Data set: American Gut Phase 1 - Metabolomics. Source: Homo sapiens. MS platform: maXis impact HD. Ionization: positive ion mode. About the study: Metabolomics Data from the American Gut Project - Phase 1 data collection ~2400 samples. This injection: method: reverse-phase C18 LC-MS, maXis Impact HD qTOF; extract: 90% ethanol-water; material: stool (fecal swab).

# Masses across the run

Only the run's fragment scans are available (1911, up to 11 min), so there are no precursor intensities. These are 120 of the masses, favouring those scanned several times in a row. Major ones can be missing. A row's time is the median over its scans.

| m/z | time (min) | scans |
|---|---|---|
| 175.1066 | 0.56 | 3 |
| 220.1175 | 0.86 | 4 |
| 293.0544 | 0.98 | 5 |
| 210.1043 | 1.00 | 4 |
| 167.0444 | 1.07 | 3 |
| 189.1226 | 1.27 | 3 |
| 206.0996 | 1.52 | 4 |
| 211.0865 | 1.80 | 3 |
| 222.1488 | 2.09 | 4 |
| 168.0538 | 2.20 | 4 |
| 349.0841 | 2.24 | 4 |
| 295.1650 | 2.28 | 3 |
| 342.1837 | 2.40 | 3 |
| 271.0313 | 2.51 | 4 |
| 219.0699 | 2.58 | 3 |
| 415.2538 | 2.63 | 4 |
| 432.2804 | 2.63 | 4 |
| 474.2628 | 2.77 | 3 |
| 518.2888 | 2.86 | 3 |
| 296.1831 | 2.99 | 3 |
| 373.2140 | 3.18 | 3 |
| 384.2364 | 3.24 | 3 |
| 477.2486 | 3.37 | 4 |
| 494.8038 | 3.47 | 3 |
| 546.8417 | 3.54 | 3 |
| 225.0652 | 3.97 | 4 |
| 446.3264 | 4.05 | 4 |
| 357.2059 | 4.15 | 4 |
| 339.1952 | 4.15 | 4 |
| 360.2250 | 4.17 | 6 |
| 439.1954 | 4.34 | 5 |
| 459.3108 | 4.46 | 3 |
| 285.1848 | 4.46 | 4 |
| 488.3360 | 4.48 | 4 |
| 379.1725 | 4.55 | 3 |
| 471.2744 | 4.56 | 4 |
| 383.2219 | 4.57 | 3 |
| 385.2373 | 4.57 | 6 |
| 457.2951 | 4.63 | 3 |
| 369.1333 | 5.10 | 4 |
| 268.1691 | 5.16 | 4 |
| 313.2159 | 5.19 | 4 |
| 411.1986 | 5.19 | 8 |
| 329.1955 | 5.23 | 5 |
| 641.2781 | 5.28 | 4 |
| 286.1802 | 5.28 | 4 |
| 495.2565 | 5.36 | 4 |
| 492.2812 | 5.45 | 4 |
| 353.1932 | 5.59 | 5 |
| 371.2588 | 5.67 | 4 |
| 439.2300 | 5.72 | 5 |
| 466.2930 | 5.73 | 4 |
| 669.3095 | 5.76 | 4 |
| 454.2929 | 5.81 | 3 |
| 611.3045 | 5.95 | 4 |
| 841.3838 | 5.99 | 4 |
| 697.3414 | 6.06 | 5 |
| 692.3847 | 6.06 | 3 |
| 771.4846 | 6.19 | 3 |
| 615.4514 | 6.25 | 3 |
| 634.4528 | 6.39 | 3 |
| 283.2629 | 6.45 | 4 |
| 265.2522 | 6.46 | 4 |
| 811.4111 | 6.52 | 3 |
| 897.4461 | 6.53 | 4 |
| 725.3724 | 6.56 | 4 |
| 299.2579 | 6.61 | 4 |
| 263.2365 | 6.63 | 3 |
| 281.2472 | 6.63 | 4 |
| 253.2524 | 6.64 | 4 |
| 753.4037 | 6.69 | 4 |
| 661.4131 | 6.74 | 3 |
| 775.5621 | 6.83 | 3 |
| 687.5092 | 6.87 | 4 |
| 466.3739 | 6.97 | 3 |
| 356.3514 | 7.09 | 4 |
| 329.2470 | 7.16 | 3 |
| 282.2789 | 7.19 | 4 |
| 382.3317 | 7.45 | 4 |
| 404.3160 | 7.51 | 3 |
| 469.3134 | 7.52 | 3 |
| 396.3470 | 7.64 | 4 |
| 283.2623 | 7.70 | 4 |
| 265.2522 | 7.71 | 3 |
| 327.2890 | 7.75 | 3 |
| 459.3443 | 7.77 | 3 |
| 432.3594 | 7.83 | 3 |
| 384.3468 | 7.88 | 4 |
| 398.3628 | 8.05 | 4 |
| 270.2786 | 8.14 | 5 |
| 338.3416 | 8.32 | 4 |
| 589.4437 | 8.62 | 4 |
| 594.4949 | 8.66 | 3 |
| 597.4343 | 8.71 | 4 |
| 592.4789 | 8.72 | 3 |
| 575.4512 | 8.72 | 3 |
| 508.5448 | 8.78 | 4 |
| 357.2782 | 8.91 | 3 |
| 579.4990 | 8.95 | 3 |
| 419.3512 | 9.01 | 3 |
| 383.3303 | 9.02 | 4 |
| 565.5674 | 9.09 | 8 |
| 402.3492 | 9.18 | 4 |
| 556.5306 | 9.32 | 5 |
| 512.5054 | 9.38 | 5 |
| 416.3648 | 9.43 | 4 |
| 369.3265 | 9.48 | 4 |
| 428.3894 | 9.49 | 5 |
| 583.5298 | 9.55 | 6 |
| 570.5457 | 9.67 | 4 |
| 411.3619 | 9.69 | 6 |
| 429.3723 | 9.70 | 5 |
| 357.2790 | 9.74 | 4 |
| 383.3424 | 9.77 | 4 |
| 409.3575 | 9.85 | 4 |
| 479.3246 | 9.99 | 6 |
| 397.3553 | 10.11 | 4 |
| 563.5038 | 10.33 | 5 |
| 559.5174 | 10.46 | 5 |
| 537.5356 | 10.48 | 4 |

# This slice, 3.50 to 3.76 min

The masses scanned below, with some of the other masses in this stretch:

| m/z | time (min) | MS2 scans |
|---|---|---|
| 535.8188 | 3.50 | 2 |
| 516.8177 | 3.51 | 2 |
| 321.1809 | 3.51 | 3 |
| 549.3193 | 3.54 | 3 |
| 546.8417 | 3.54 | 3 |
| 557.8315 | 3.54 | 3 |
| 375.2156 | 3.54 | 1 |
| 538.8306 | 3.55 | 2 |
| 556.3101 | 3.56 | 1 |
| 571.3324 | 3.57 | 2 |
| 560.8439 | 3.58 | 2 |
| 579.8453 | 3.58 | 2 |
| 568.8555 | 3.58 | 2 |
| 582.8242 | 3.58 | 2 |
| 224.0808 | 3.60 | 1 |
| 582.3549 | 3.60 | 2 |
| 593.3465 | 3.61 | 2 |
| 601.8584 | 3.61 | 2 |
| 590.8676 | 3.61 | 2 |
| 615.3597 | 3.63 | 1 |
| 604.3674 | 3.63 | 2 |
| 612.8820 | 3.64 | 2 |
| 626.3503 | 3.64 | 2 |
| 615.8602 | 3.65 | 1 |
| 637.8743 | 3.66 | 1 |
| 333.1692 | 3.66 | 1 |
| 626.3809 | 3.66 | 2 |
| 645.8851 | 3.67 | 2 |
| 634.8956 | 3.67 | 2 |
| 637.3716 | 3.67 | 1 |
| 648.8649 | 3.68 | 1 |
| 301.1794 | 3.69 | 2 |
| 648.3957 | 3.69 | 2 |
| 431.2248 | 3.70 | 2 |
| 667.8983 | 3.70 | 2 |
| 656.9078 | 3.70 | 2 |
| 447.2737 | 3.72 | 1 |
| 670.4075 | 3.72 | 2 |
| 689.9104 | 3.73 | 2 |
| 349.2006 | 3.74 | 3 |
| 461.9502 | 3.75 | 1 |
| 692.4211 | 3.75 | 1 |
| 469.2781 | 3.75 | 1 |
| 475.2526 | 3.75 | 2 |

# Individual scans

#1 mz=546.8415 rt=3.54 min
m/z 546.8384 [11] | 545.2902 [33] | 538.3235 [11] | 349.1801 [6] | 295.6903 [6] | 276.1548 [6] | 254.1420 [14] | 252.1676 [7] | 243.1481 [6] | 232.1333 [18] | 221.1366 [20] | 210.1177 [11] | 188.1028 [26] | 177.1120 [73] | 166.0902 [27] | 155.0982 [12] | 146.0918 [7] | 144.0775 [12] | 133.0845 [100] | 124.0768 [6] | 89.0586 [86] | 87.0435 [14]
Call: By mass alone: 89.0586 C4H9O2+, 87.0435 C4H7O2+. Possible markers: 89.0586 (polyethylene glycol unit).

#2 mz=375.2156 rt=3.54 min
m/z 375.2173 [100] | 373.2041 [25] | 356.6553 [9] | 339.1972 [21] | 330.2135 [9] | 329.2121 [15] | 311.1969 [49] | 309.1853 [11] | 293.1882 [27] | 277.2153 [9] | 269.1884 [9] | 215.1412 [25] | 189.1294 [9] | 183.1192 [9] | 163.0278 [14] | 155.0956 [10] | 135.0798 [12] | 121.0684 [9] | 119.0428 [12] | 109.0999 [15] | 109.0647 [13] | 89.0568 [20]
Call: By mass alone: 135.0798 C9H11O+, 109.0999 C8H13+, 109.0647 C7H9O+.

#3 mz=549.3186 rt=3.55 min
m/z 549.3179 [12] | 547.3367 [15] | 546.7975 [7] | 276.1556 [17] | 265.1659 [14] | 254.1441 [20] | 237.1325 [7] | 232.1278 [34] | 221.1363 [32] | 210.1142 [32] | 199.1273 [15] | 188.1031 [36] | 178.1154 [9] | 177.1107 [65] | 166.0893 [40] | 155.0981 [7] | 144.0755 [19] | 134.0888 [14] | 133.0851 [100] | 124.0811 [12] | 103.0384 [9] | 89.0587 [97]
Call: By mass alone: 144.0755 C5H10N3O2+, 133.0851 C6H13O3+, 103.0384 C4H7O3+, 89.0587 C4H9O2+. Possible markers: 133.0851 (polyethylene glycol unit), 89.0587 (polyethylene glycol unit).

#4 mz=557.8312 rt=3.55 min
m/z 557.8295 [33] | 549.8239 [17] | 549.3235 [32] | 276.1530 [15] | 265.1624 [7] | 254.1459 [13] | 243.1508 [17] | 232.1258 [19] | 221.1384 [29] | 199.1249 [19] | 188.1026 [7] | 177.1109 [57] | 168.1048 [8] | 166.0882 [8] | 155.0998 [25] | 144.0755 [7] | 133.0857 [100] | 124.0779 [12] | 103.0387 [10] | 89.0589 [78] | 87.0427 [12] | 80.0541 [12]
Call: By mass alone: 144.0755 C5H10N3O2+, 133.0857 C6H13O3+, 103.0387 C4H7O3+, 89.0589 C4H9O2+. Possible markers: 133.0857 (polyethylene glycol unit), 89.0589 (polyethylene glycol unit).

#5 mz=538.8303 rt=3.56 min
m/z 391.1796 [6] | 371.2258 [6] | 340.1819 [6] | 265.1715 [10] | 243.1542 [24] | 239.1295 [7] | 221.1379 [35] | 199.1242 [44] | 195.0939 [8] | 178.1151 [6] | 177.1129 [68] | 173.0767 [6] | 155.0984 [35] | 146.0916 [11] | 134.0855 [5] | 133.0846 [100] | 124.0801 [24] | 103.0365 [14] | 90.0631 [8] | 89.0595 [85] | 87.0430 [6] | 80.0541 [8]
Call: By mass alone: 146.0916 C5H12N3O2+, 89.0595 C4H9O2+, 87.0430 C4H7O2+. Possible markers: 89.0595 (polyethylene glycol unit).

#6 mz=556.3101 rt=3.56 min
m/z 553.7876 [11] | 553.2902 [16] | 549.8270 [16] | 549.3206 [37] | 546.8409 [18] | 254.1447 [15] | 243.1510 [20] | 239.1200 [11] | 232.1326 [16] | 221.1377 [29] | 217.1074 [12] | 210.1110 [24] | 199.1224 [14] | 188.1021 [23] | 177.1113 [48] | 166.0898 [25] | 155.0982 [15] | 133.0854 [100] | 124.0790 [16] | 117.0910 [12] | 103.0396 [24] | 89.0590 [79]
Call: By mass alone: 133.0854 C6H13O3+, 117.0910 C6H13O2+, 89.0590 C4H9O2+. Possible markers: 133.0854 (polyethylene glycol unit), 89.0590 (polyethylene glycol unit).

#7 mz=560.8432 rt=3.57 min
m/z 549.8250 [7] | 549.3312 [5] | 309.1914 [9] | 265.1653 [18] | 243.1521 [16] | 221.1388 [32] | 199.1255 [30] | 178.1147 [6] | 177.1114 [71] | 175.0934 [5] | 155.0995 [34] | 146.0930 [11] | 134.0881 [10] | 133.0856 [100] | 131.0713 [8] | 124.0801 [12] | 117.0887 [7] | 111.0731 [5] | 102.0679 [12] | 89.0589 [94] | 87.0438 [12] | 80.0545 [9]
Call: By mass alone: 133.0856 C6H13O3+, 89.0589 C4H9O2+, 87.0438 C4H7O2+. Possible markers: 133.0856 (polyethylene glycol unit), 89.0589 (polyethylene glycol unit).

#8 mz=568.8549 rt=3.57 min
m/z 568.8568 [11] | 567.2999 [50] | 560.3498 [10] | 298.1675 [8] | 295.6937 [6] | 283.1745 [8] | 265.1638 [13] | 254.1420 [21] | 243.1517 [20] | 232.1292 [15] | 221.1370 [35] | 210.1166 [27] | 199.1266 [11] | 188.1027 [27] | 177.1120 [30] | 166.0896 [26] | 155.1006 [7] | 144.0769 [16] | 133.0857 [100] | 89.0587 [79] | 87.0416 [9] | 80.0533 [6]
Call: By mass alone: 133.0857 C6H13O3+, 89.0587 C4H9O2+. Possible markers: 133.0857 (polyethylene glycol unit), 89.0587 (polyethylene glycol unit).

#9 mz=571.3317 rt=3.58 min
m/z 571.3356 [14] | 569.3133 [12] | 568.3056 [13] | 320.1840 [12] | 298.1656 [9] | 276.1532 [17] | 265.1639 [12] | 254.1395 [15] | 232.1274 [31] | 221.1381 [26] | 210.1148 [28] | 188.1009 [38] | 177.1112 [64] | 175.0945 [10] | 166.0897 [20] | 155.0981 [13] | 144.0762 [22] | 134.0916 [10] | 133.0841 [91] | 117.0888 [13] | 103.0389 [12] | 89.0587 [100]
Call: Ion formula probably C26H51O13+. This ion alone may not settle the call.

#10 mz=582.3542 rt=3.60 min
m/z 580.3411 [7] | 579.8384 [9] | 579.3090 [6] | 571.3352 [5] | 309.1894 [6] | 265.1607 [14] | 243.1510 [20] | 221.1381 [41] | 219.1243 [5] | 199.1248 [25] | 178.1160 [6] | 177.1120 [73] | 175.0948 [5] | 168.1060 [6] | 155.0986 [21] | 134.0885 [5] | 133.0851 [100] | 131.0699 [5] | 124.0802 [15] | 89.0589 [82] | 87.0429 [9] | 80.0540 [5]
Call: By mass alone: 133.0851 C6H13O3+, 131.0699 C6H11O3+, 89.0589 C4H9O2+, 87.0429 C4H7O2+. Possible markers: 133.0851 (polyethylene glycol unit), 89.0589 (polyethylene glycol unit).

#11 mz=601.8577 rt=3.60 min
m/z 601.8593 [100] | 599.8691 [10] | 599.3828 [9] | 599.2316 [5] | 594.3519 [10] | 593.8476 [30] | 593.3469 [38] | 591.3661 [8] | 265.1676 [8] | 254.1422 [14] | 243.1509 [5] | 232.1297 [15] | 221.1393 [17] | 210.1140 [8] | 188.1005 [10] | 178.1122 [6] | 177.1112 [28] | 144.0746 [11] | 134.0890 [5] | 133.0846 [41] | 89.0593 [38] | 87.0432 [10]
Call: By mass alone: 89.0593 C4H9O2+, 87.0432 C4H7O2+. Possible markers: 89.0593 (polyethylene glycol unit).

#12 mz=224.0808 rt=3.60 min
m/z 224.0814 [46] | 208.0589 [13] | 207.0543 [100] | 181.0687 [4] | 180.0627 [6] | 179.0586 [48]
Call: Likely phenazine-1-carboxamide, NC(=O)c1cccc2nc3ccccc3nc12 (C13H9N3O, [M+H]+). Likely class: Diazanaphthalenes. A better scan would help confirm this.
Peaks:
  179.0586 = C12H7N2+ (CH3NO lost)
  207.0543 = C13H7N2O+ (NH3 lost)
  224.0814 = C13H10N3O+ (precursor)
Possible structures for C13H9N3O [M+H]+ (probability):
  phenazine-1-carboxamide, NC(=O)c1cccc2nc3ccccc3nc12: 0.83
  not listed: 0.17

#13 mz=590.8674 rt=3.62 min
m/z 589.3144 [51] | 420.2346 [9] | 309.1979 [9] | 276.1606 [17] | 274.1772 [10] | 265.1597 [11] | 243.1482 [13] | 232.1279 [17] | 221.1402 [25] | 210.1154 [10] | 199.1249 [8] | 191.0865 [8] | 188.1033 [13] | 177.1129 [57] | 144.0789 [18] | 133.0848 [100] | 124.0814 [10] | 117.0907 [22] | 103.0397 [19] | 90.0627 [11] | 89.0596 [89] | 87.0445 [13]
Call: By mass alone: 117.0907 C6H13O2+, 89.0596 C4H9O2+. Possible markers: 89.0596 (polyethylene glycol unit).

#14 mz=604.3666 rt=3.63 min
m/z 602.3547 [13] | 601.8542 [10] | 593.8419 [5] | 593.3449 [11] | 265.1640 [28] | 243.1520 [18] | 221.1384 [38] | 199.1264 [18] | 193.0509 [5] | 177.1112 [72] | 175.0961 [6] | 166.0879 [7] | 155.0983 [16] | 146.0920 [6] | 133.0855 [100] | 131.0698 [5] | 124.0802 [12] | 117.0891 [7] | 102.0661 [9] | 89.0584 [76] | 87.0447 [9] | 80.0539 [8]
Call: Ion formula probably C30H54NO11+. A better scan would help confirm this.
Peaks:
  89.0584 = C4H9O2+
  131.0698 = C6H11O3+
  133.0855 = C6H13O3+
  175.0961 = C8H15O4+
  177.1112 = C8H17O4+
  265.1640 = C12H25O6+

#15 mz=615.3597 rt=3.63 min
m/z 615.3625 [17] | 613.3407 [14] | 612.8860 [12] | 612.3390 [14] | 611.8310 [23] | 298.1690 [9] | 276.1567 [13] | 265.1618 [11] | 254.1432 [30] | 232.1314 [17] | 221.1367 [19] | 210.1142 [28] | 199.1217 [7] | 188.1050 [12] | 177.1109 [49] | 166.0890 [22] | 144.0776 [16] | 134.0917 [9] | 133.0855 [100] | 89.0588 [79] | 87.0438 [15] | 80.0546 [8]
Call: By mass alone: 133.0855 C6H13O3+, 89.0588 C4H9O2+, 87.0438 C4H7O2+. Possible markers: 133.0855 (polyethylene glycol unit), 89.0588 (polyethylene glycol unit).

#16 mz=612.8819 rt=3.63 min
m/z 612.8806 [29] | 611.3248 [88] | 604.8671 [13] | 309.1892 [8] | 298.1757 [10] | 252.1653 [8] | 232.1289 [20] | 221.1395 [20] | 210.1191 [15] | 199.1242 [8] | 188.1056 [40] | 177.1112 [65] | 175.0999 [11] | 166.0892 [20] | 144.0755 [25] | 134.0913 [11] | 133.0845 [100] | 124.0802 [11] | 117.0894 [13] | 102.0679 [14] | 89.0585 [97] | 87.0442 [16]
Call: By mass alone: 144.0755 C5H10N3O2+, 89.0585 C4H9O2+, 87.0442 C4H7O2+. Possible markers: 89.0585 (polyethylene glycol unit).

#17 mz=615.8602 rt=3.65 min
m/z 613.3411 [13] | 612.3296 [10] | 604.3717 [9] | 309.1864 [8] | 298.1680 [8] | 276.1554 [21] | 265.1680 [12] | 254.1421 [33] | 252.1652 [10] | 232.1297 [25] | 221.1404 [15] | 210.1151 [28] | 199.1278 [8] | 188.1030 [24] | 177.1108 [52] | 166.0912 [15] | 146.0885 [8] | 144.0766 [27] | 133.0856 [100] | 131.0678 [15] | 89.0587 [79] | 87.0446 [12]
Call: By mass alone: 133.0856 C6H13O3+, 89.0587 C4H9O2+. Possible markers: 133.0856 (polyethylene glycol unit), 89.0587 (polyethylene glycol unit).

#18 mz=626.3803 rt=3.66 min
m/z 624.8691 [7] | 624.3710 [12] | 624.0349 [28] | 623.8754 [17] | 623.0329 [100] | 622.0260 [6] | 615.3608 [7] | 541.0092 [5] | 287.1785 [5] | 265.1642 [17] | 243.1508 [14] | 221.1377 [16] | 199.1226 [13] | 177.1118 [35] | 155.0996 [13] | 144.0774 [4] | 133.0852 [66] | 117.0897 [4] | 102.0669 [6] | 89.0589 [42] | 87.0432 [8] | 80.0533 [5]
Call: By mass alone: 133.0852 C6H13O3+, 89.0589 C4H9O2+, 87.0432 C4H7O2+. Possible markers: 133.0852 (polyethylene glycol unit), 89.0589 (polyethylene glycol unit).

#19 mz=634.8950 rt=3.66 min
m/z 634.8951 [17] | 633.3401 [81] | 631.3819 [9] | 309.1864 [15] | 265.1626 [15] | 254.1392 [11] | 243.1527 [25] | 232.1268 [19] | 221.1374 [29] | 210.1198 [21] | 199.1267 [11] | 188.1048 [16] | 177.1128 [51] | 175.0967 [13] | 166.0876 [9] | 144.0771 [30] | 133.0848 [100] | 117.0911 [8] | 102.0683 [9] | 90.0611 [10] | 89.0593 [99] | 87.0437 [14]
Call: By mass alone: 117.0911 C6H13O2+, 89.0593 C4H9O2+, 87.0437 C4H7O2+. Possible markers: 89.0593 (polyethylene glycol unit).

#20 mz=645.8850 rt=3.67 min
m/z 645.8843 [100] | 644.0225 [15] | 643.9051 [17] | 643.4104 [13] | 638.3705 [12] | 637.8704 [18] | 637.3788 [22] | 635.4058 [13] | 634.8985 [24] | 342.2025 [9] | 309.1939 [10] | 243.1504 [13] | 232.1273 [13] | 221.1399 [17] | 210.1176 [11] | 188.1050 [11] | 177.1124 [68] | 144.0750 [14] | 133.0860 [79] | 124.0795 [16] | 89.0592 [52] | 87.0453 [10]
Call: By mass alone: 89.0592 C4H9O2+. Possible markers: 89.0592 (polyethylene glycol unit).

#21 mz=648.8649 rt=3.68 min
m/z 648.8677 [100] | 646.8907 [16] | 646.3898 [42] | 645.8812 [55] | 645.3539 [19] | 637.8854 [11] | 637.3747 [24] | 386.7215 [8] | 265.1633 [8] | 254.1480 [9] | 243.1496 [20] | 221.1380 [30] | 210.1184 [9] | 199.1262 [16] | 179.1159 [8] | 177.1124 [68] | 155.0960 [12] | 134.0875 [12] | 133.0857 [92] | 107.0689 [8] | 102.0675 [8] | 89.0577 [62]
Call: By mass alone: 133.0857 C6H13O3+, 107.0689 C4H11O3+. Possible markers: 133.0857 (polyethylene glycol unit).

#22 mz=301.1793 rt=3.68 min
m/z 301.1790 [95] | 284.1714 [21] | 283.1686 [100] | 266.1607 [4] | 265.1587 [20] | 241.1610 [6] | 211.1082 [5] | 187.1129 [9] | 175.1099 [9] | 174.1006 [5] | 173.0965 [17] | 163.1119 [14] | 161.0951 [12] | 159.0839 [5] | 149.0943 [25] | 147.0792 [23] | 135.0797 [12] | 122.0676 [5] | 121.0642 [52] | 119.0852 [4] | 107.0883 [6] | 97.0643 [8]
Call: The ion is C19H25O3+. A better scan would help confirm this.
Peaks:
  97.0643 = C6H9O+
  119.0852 = C9H11+
  121.0642 = C8H9O+
  135.0797 = C9H11O+
  147.0792 = C10H11O+
  149.0943 = C10H13O+
  161.0951 = C11H13O+
  175.1099 = C12H15O+
  283.1686 = C19H23O2+ (H2O lost)
  301.1790 = C19H25O3+ (precursor)
Possible structures for C19H24O3 [M+H]+ (probability):
  Testolactone, CC12CCC3C(CCC4=CC(=O)C=CC43C)C1CCC(=O)O2: 0.23
  CC12C=CC(=O)C=C1CCC1C2C(O)CC2(C)C(=O)CCC12: 0.10
  14-Hydroxyandrosta-1,4-diene-3,17-dione, CC12C=CC(=O)C=C1CCC1C2CCC2(C)C(=O)CCC12O: 0.10
  adrenosterone, CC12CC(=O)C3C(CCC4=CC(=O)CCC43C)C1CCC2=O: 0.09
  not listed: 0.48

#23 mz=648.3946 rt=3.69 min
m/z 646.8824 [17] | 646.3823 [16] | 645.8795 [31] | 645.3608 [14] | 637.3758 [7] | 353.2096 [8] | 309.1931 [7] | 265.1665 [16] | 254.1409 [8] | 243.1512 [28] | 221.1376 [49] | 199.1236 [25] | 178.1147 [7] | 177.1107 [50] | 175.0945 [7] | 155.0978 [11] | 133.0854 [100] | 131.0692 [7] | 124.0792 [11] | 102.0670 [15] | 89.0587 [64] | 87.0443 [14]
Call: Ion formula probably C32H58NO12+. A better scan would help confirm this.
Peaks:
  87.0443 = C4H7O2+
  89.0587 = C4H9O2+
  131.0692 = C6H11O3+
  133.0854 = C6H13O3+
  177.1107 = C8H17O4+
  221.1376 = C10H21O5+
  265.1665 = C15H23NO3+•
  353.2096 = C23H29O3+

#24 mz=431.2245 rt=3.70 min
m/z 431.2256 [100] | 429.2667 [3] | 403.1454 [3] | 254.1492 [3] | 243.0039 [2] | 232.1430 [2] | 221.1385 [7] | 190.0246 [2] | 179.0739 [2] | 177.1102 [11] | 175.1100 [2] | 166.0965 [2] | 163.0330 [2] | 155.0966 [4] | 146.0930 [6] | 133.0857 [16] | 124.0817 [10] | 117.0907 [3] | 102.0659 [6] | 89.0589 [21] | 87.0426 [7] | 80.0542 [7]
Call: By mass alone: 166.0965 C8H12N3O+, 133.0857 C6H13O3+, 117.0907 C6H13O2+, 89.0589 C4H9O2+. Possible markers: 133.0857 (polyethylene glycol unit), 89.0589 (polyethylene glycol unit).

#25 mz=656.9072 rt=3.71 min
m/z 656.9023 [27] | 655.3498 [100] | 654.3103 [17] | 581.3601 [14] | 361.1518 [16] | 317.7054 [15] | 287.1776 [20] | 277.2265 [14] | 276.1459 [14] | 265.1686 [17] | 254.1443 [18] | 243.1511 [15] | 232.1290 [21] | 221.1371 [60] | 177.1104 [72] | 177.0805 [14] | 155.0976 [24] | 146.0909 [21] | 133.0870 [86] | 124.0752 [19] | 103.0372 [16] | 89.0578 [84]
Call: By mass alone: 146.0909 C5H12N3O2+, 124.0752 C7H10NO+.

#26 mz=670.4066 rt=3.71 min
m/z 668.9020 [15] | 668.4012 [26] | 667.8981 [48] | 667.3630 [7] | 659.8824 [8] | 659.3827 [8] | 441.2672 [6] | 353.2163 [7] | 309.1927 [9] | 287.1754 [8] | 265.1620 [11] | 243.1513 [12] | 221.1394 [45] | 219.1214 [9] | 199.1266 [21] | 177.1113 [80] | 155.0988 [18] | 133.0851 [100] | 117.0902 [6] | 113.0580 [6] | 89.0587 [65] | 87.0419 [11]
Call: By mass alone: 133.0851 C6H13O3+, 117.0902 C6H13O2+, 89.0587 C4H9O2+. Possible markers: 133.0851 (polyethylene glycol unit), 89.0587 (polyethylene glycol unit).

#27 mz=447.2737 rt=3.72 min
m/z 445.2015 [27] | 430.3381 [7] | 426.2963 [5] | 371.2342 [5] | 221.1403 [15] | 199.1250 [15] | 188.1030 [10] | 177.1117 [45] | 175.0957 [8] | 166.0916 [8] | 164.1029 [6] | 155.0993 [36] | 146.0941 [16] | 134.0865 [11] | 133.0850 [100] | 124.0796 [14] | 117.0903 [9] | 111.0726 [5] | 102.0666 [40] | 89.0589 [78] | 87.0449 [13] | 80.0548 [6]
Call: Ion formula probably C26H39O6+. This ion alone may not settle the call.
Peaks:
  117.0903 = C6H13O2+
  175.0957 = C8H15O4+

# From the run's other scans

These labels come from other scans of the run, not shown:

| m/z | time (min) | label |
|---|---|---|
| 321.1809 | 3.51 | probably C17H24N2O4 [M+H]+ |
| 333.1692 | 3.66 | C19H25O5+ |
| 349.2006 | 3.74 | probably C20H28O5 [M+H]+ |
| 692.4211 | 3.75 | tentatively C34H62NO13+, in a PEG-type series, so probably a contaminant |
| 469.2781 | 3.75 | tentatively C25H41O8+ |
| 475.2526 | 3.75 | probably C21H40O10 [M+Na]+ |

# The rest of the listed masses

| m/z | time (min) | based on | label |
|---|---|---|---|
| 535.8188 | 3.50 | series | likely a PEG-type polymer or detergent, one of a series with steps of C2H4O |
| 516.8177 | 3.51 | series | likely a PEG-type polymer or detergent, one of a series with steps of C2H4O |
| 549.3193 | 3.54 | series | likely a PEG-type polymer or detergent, one of a series with steps of C2H4O |
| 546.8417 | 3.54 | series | likely a PEG-type polymer or detergent, one of a series with steps of C2H4O |
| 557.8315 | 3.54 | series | likely a PEG-type polymer or detergent, one of a series with steps of C2H4O |
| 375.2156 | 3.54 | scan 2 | unknown |
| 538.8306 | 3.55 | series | likely a PEG-type polymer or detergent, one of a series with steps of C2H4O |
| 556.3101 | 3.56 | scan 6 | unknown |
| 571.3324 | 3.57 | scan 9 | tentatively C26H51O13+, in a PEG-type series, so probably a contaminant |
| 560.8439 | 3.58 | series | likely a PEG-type polymer or detergent, one of a series with steps of C2H4O |
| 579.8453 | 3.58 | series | likely a PEG-type polymer or detergent, one of a series with steps of C2H4O |
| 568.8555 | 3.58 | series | likely a PEG-type polymer or detergent, one of a series with steps of C2H4O |
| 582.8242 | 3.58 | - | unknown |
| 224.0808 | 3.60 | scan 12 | likely phenazine-1-carboxamide, C13H9N3O [M+H]+ |
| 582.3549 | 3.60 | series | likely a PEG-type polymer or detergent, one of a series with steps of C2H4O |
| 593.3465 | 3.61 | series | likely a PEG-type polymer or detergent, one of a series with steps of C2H4O |
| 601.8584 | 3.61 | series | likely a PEG-type polymer or detergent, one of a series with steps of C2H4O |
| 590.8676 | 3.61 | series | likely a PEG-type polymer or detergent, one of a series with steps of C2H4O |
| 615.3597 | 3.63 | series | likely a PEG-type polymer or detergent, one of a series with steps of C2H4O |
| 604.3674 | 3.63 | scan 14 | tentatively C30H54NO11+, in a PEG-type series, so probably a contaminant |
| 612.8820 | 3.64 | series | likely a PEG-type polymer or detergent, one of a series with steps of C2H4O |
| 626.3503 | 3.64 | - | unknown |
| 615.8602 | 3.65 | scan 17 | unknown |
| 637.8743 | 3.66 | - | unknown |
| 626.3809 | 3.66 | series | likely a PEG-type polymer or detergent, one of a series with steps of C2H4O |
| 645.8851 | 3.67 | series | likely a PEG-type polymer or detergent, one of a series with steps of C2H4O |
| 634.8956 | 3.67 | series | likely a PEG-type polymer or detergent, one of a series with steps of C2H4O |
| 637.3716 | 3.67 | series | likely a PEG-type polymer or detergent, one of a series with steps of C2H4O |
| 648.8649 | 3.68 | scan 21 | unknown |
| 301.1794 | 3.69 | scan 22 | probably C19H25O3+ |
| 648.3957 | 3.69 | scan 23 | tentatively C32H58NO12+, in a PEG-type series, so probably a contaminant |
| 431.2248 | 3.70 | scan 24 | unknown |
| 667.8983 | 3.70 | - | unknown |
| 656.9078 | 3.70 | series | likely a PEG-type polymer or detergent, one of a series with steps of C2H4O |
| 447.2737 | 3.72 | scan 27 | tentatively C26H39O6+, in a PEG-type series, so probably a contaminant |
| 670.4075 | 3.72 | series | likely a PEG-type polymer or detergent, one of a series with steps of C2H4O |
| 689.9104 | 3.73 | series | likely a PEG-type polymer or detergent, one of a series with steps of C2H4O |
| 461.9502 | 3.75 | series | likely a PEG-type polymer or detergent, one of a series with steps of C2H4O |